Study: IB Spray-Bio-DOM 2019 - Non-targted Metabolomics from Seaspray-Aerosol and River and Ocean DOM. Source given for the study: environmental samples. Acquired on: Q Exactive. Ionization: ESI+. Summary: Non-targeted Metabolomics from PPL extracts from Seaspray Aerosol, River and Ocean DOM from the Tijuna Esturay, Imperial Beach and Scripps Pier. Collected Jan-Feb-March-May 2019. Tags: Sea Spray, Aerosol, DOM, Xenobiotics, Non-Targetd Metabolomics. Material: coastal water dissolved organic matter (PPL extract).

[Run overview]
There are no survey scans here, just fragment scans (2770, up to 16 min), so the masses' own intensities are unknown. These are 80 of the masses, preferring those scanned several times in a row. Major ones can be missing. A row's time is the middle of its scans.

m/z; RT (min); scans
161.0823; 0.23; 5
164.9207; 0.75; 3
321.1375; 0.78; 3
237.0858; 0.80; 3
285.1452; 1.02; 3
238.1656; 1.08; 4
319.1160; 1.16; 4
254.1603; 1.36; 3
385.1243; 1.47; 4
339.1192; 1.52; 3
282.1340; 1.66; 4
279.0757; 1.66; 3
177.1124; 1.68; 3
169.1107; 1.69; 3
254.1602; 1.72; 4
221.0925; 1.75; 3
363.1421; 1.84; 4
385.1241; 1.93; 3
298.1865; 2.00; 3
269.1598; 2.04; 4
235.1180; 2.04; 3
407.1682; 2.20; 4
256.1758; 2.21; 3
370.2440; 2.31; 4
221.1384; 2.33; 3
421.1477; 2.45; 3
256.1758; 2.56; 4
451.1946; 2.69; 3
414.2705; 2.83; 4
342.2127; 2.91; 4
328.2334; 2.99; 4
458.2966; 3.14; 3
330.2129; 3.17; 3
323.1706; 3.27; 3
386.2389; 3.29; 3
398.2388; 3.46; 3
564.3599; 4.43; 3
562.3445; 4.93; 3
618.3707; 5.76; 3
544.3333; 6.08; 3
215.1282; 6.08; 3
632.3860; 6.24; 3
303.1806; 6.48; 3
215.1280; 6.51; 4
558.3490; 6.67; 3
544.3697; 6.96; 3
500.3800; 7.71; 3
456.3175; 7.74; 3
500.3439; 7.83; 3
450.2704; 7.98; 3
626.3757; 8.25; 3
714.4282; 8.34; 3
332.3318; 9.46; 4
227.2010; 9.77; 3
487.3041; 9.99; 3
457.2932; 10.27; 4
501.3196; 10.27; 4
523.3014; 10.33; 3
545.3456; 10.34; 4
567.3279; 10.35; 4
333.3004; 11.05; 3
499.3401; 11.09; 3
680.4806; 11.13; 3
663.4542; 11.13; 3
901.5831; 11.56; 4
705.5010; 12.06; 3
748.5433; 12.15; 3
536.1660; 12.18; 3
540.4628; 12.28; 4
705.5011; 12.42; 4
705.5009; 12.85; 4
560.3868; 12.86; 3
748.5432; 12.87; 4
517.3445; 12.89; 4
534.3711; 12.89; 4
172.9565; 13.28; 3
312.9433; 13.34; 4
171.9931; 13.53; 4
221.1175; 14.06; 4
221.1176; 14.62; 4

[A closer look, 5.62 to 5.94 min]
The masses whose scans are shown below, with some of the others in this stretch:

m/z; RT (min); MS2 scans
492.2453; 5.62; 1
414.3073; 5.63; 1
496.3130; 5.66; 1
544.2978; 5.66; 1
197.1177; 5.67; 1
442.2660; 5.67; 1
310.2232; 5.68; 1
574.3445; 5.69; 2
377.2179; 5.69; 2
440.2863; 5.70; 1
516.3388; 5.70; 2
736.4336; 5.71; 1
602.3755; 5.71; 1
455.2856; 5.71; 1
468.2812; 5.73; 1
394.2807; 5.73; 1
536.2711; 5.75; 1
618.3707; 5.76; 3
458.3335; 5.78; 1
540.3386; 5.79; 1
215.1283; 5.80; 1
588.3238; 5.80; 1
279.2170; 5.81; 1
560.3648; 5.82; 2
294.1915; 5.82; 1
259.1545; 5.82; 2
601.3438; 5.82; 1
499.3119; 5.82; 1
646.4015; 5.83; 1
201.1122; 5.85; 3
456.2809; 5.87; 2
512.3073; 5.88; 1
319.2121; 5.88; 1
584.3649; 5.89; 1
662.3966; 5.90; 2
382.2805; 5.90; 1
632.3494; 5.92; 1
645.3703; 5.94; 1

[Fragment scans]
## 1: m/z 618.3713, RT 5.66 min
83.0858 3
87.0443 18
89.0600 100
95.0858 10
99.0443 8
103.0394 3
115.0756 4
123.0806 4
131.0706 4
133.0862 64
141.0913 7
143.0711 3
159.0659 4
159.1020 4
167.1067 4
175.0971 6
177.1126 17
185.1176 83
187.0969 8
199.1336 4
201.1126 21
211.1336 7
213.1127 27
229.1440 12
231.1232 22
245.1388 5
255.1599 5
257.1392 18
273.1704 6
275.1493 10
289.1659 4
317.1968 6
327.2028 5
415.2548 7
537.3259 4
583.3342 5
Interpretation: Likely formula C27H52O14 ([M+NH4]+, ion C27H56NO14+).
Peaks: 87.0443: C4H7O2+; 89.0600: C4H9O2+; 95.0858: C7H11+; 99.0443: C5H7O2+; 123.0806: C8H11O+; 141.0913: C8H13O2+; 159.0659: C7H11O4+; 167.1067: C10H15O2+; 175.0971: C8H15O4+; 185.1176: C10H17O3+; 187.0969: C9H15O4+; 199.1336: C11H19O3+; 201.1126: C10H17O4+; 211.1336: C12H19O3+; 213.1127: C11H17O4+; 229.1440: C12H21O4+; 231.1232: C11H19O5+; 245.1388: C12H21O5+; 255.1599: C14H23O4+; 257.1392: C13H21O5+; 273.1704: C14H25O5+; 275.1493: C13H23O6+; 317.1968: C16H29O6+; 327.2028: C14H31O8+; 415.2548: C18H39O10+; 583.3342: C27H51O13+ loss of H2O + NH3

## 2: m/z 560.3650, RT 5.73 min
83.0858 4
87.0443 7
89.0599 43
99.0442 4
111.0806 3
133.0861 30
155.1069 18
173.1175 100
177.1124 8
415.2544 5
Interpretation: Likely formula C25H50O12 ([M+NH4]+, ion C25H54NO12+).
Peaks: 83.0858: C6H11+; 87.0443: C4H7O2+; 89.0599: C4H9O2+; 99.0442: C5H7O2+; 155.1069: C9H15O2+; 173.1175: C9H17O3+; 415.2544: C18H39O10+

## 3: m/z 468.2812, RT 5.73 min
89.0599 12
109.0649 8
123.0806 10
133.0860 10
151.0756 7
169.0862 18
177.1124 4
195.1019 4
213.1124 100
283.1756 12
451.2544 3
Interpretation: Tentative composition C21H42NO10+.
Peaks: 89.0599: C4H9O2+; 109.0649: C7H9O+; 123.0806: C8H11O+; 151.0756: C9H11O2+; 169.0862: C9H13O3+; 195.1019: C11H15O3+; 213.1124: C11H17O4+; 283.1756: C12H27O7+

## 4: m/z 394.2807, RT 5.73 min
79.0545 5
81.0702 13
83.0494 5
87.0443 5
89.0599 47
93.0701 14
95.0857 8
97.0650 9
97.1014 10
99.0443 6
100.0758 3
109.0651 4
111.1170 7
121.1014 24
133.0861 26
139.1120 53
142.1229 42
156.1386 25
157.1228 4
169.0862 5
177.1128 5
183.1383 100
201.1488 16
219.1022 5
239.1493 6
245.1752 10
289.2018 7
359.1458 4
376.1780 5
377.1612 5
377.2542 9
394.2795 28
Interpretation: Tentative composition C19H40NO7+.
Peaks: 79.0545: C6H7+; 81.0702: C6H9+; 83.0494: C5H7O+; 87.0443: C4H7O2+; 89.0599: C4H9O2+; 93.0701: C7H9+; 95.0857: C7H11+; 97.0650: C6H9O+; 97.1014: C7H13+; 99.0443: C5H7O2+; 111.1170: C8H15+; 121.1014: C9H13+; 139.1120: C9H15O+; 156.1386: C9H18NO+; 169.0862: C9H13O3+; 183.1383: C11H19O2+; 201.1488: C11H21O3+; 239.1493: C10H23O6+; 245.1752: C13H25O4+; 289.2018: C15H29O5+; 377.2542: C19H37O7+ loss of NH3; 394.2795: C19H40NO7+ (precursor)

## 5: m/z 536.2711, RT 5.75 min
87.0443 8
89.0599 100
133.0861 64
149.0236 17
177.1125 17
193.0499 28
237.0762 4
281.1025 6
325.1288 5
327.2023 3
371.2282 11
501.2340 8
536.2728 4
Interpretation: Likely formula C24H38O12 ([M+NH4]+, ion C24H42NO12+). Class: Benzene and substituted derivatives.
Possible structures for C24H38O12 [M+NH4]+ (probability): O=C(O)c1ccccc1C(=O)OCCOCCOCCOCCOCCOCCOCCOCCO (in silico) (0.16); O=C(OCCOCCOCCOCCO)c1ccccc1C(=O)OCCOCCOCCOCCO (0.03); other (0.81)
Peaks: 87.0443: C4H7O2+; 89.0599: C4H9O2+; 149.0236: C8H5O3+; 193.0499: C10H9O4+; 237.0762: C12H13O5+; 281.1025: C14H17O6+; 371.2282: C16H35O9+; 501.2340: C24H37O11+ loss of H2O + NH3; 536.2728: C24H42NO12+ (precursor)

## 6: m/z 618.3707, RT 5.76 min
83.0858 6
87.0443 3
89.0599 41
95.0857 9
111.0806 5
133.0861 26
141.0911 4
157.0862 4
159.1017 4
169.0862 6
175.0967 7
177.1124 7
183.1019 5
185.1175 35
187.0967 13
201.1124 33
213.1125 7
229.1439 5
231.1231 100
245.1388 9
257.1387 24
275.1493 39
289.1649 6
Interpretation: Likely formula C27H52O14 ([M+NH4]+, ion C27H56NO14+).
Peaks: 83.0858: C6H11+; 89.0599: C4H9O2+; 95.0857: C7H11+; 111.0806: C7H11O+; 141.0911: C8H13O2+; 169.0862: C9H13O3+; 175.0967: C8H15O4+; 183.1019: C10H15O3+; 185.1175: C10H17O3+; 187.0967: C9H15O4+; 201.1124: C10H17O4+; 213.1125: C11H17O4+; 229.1439: C12H21O4+; 231.1231: C11H19O5+; 245.1388: C12H21O5+; 257.1387: C13H21O5+; 275.1493: C13H23O6+; 289.1649: C14H25O6+

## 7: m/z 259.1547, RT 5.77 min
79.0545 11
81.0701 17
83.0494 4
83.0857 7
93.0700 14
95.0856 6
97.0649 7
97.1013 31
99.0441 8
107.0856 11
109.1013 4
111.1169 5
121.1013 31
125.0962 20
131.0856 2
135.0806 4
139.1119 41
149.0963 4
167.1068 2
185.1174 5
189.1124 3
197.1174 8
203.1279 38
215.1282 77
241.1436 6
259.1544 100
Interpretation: Tentative composition C13H23O5+.
Peaks: 79.0545: C6H7+; 81.0701: C6H9+; 83.0494: C5H7O+; 83.0857: C6H11+; 93.0700: C7H9+; 95.0856: C7H11+; 97.0649: C6H9O+; 97.1013: C7H13+; 99.0441: C5H7O2+; 107.0856: C8H11+; 109.1013: C8H13+; 111.1169: C8H15+; 121.1013: C9H13+; 125.0962: C8H13O+; 135.0806: C9H11O+; 139.1119: C9H15O+; 149.0963: C10H13O+; 185.1174: C10H17O3+ loss of C3H6O2; 189.1124: C9H17O4+ loss of C4H6O; 197.1174: C11H17O3+ loss of C2H6O2; 203.1279: C10H19O4+ loss of C3H4O; 215.1282: C11H19O4+ loss of C2H4O; 241.1436: C13H21O4+ loss of H2O; 259.1544: C13H23O5+ (precursor)

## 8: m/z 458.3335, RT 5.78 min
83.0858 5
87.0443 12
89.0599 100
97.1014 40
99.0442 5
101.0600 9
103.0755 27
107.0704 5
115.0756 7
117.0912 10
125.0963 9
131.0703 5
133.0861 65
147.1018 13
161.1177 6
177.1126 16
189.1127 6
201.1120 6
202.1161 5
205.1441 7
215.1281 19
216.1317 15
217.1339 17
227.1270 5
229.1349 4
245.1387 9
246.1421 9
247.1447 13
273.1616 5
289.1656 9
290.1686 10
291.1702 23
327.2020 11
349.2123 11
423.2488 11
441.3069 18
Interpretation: Likely formula C21H44O9 ([M+NH4]+, ion C21H48NO9+). Class: Organooxygen compounds. A better scan would help confirm this.
Peaks: 83.0858: C6H11+; 87.0443: C4H7O2+; 89.0599: C4H9O2+; 97.1014: C7H13+; 99.0442: C5H7O2+; 101.0600: C5H9O2+; 103.0755: C5H11O2+; 107.0704: C4H11O3+; 115.0756: C6H11O2+; 117.0912: C6H13O2+; 125.0963: C8H13O+; 131.0703: C6H11O3+; 147.1018: C7H15O3+; 161.1177: C8H17O3+; 189.1127: C9H17O4+; 201.1120: C10H17O4+; 205.1441: C10H21O4+; 215.1281: C11H19O4+; 245.1387: C12H21O5+; 327.2020: C14H31O8+; 441.3069: C21H45O9+ loss of NH3

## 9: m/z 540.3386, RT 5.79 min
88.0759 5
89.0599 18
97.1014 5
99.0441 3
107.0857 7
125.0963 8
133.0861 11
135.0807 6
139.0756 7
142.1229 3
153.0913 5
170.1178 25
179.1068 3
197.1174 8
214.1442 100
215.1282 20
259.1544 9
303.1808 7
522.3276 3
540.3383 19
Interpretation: The ion is C25H50NO11+.
Peaks: 88.0759: C4H10NO+; 89.0599: C4H9O2+; 97.1014: C7H13+; 107.0857: C8H11+; 125.0963: C8H13O+; 135.0807: C9H11O+; 139.0756: C8H11O2+; 153.0913: C9H13O2+; 170.1178: C9H16NO2+; 197.1174: C11H17O3+; 214.1442: C11H20NO3+; 215.1282: C11H19O4+; 259.1544: C13H23O5+; 303.1808: C15H27O6+; 540.3383: C25H50NO11+ (precursor)

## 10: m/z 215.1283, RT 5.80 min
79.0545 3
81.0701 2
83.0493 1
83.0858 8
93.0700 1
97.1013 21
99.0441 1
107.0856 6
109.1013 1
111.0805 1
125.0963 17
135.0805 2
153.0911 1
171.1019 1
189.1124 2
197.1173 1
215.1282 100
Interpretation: The ion is C11H19O4+.
Peaks: 79.0545: C6H7+; 81.0701: C6H9+; 83.0493: C5H7O+; 83.0858: C6H11+; 93.0700: C7H9+; 97.1013: C7H13+; 99.0441: C5H7O2+; 107.0856: C8H11+; 109.1013: C8H13+; 125.0963: C8H13O+ loss of C3H6O3; 135.0805: C9H11O+; 153.0911: C9H13O2+ loss of C2H6O2; 171.1019: C9H15O3+ loss of C2H4O; 189.1124: C9H17O4+ loss of C2H2; 197.1173: C11H17O3+ loss of H2O; 215.1282: C11H19O4+ (precursor)

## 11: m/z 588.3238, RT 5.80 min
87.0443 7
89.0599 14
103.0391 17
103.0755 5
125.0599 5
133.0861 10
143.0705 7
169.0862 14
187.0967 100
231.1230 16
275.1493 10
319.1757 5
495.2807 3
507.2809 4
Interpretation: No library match. Tentative formulas, best first: C25H50NO14+, score 0.75. If right, neutral C25H46O14, [M+NH4]+. If C25H50NO14+: assigned product ions: 319.1757 C15H27O7+, 275.1493 C13H23O6+, 231.1230 C11H19O5+, 187.0967 C9H15O4+, 169.0862 C9H13O3+, 143.0705 C7H11O3+, 125.0599 C7H9O2+, 103.0755 C5H11O2+, 103.0391 C4H7O3+, 89.0599 C4H9O2+, 87.0443 C4H7O2+.

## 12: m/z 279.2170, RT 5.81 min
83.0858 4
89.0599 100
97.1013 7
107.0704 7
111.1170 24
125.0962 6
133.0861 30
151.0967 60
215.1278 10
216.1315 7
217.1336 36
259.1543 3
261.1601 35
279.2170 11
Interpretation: Likely formula C14H30O5 ([M+H]+, ion C14H31O5+). Class: Organooxygen compounds.
Possible structures for C14H30O5 [M+H]+ (probability): 8-[2-[2-(2-hydroxyethoxy)ethoxy]ethoxy]octan-1-ol, OCCCCCCCCOCCOCCOCCO (0.07); 1-[2-[2-(2-hydroxyethoxy)ethoxy]ethoxy]octan-2-ol, CCCCCCC(O)COCCOCCOCCO (0.03); other (0.90)
Peaks: 83.0858: C6H11+; 89.0599: C4H9O2+; 97.1013: C7H13+; 107.0704: C4H11O3+; 111.1170: C8H15+; 125.0962: C8H13O+; 151.0967: C6H15O4+; 279.2170: C14H31O5+ (precursor)

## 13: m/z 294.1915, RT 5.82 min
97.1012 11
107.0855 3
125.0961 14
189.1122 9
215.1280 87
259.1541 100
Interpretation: Likely formula C13H24O6 ([M+NH4]+, ion C13H28NO6+).
Possible structures for C13H24O6 [M+NH4]+ (probability): bis(2-hydroxyethyl) nonanedioate, O=C(CCCCCCCC(=O)OCCO)OCCO (0.43); 9-[2-(2-hydroxyethoxy)ethoxy]-9-oxononanoic acid, O=C(O)CCCCCCCC(=O)OCCOCCO (0.18); bis(2-hydroxyethyl) 2,2-di(propan-2-yl)propanedioate, CC(C)C(C(=O)OCCO)(C(=O)OCCO)C(C)C (0.07); other (0.32)
Peaks: 97.1012: C7H13+; 125.0961: C8H13O+; 189.1122: C9H17O4+; 215.1280: C11H19O4+; 259.1541: C13H23O5+ loss of H2O + NH3

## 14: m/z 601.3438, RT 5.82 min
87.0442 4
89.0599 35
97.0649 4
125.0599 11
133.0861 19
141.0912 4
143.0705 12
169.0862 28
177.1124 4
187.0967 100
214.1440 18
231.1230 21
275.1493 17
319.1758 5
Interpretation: Appears at about the same time as scan 1, and the two masses fit one molecule, C27H52O14, as [M+NH4]+ there and [M+H]+ here. So this ion is probably C27H53O14+.
Peaks: 89.0599: C4H9O2+; 97.0649: C6H9O+; 125.0599: C7H9O2+; 141.0912: C8H13O2+; 143.0705: C7H11O3+; 169.0862: C9H13O3+; 187.0967: C9H15O4+; 231.1230: C11H19O5+; 275.1493: C13H23O6+; 319.1758: C15H27O7+

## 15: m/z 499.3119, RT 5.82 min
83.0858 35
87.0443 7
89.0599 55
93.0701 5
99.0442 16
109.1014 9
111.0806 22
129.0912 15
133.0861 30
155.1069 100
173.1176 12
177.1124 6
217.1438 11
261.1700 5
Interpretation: Tentative composition C23H47O11+.
Peaks: 83.0858: C6H11+; 87.0443: C4H7O2+; 89.0599: C4H9O2+; 93.0701: C7H9+; 99.0442: C5H7O2+; 109.1014: C8H13+; 111.0806: C7H11O+; 129.0912: C7H13O2+; 155.1069: C9H15O2+; 173.1176: C9H17O3+; 217.1438: C11H21O4+; 261.1700: C13H25O5+

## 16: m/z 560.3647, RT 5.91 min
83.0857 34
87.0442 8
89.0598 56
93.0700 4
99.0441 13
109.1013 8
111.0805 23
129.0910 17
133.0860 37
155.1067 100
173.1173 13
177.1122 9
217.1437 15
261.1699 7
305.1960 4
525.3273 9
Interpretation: Likely formula C25H50O12 ([M+NH4]+, ion C25H54NO12+).
Peaks: 83.0857: C6H11+; 87.0442: C4H7O2+; 89.0598: C4H9O2+; 99.0441: C5H7O2+; 109.1013: C8H13+; 111.0805: C7H11O+; 129.0910: C7H13O2+; 155.1067: C9H15O2+; 173.1173: C9H17O3+; 217.1437: C11H21O4+; 261.1699: C13H25O5+; 525.3273: C25H49O11+ loss of H2O + NH3

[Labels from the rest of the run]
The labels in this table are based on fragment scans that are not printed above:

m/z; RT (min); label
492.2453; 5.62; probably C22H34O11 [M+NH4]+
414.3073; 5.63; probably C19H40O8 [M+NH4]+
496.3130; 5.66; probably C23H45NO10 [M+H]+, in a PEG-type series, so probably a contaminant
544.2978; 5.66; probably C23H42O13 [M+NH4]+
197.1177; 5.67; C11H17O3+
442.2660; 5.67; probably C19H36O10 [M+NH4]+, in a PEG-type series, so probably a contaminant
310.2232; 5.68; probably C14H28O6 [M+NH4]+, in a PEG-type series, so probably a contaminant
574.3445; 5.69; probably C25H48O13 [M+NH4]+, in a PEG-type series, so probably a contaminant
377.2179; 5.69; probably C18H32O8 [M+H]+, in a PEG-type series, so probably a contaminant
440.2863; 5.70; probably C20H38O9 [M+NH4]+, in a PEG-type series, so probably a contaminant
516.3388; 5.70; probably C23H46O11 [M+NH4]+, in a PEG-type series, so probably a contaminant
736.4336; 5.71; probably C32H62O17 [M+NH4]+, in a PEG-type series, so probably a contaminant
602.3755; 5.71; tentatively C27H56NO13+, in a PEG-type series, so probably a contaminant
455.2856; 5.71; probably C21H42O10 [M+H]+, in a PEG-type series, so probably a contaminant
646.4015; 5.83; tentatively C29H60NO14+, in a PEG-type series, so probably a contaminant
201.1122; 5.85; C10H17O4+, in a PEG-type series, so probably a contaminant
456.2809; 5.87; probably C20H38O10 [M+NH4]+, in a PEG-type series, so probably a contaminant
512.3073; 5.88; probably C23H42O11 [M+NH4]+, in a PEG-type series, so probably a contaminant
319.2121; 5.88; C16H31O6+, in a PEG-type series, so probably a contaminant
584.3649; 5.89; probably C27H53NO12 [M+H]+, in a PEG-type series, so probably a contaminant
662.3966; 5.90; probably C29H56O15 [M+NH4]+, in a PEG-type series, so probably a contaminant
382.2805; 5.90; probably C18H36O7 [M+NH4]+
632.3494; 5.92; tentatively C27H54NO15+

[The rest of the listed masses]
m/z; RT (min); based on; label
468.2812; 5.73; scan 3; tentatively C21H42NO10+, in a PEG-type series, so probably a contaminant
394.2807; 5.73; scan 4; tentatively C19H40NO7+
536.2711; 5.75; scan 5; probably C24H38O12 [M+NH4]+
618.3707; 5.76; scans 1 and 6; probably C27H52O14 [M+NH4]+, in a PEG-type series, so probably a contaminant
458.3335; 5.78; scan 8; probably C21H44O9 [M+NH4]+
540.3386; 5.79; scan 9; C25H50NO11+, in a PEG-type series, so probably a contaminant
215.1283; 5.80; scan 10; C11H19O4+, in a PEG-type series, so probably a contaminant
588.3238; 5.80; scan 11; unlabelled
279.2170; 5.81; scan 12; probably C14H30O5 [M+H]+
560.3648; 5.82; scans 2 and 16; probably C25H50O12 [M+NH4]+, in a PEG-type series, so probably a contaminant
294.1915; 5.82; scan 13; probably C13H24O6 [M+NH4]+
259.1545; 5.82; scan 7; tentatively C13H23O5+, in a PEG-type series, so probably a contaminant
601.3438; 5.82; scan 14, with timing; probably [M+H]+ of the molecule that gives 618.3707 (C27H52O14), in a PEG-type series, so probably a contaminant
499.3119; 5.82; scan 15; tentatively C23H47O11+, in a PEG-type series, so probably a contaminant
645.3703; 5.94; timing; probably [M+H]+ of the molecule that gives 662.3966 (C29H56O15), in a PEG-type series, so probably a contaminant

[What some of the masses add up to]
- At 5.76 min, 2 masses probably come from one molecule, C27H52O14, in a PEG-type series, so probably a contaminant: 618.3707 [M+NH4]+ and 601.3438 [M+H]+.
- At 5.90 min, 2 masses probably come from one molecule, C29H56O15, in a PEG-type series, so probably a contaminant: 662.3966 [M+NH4]+ and 645.3703 [M+H]+.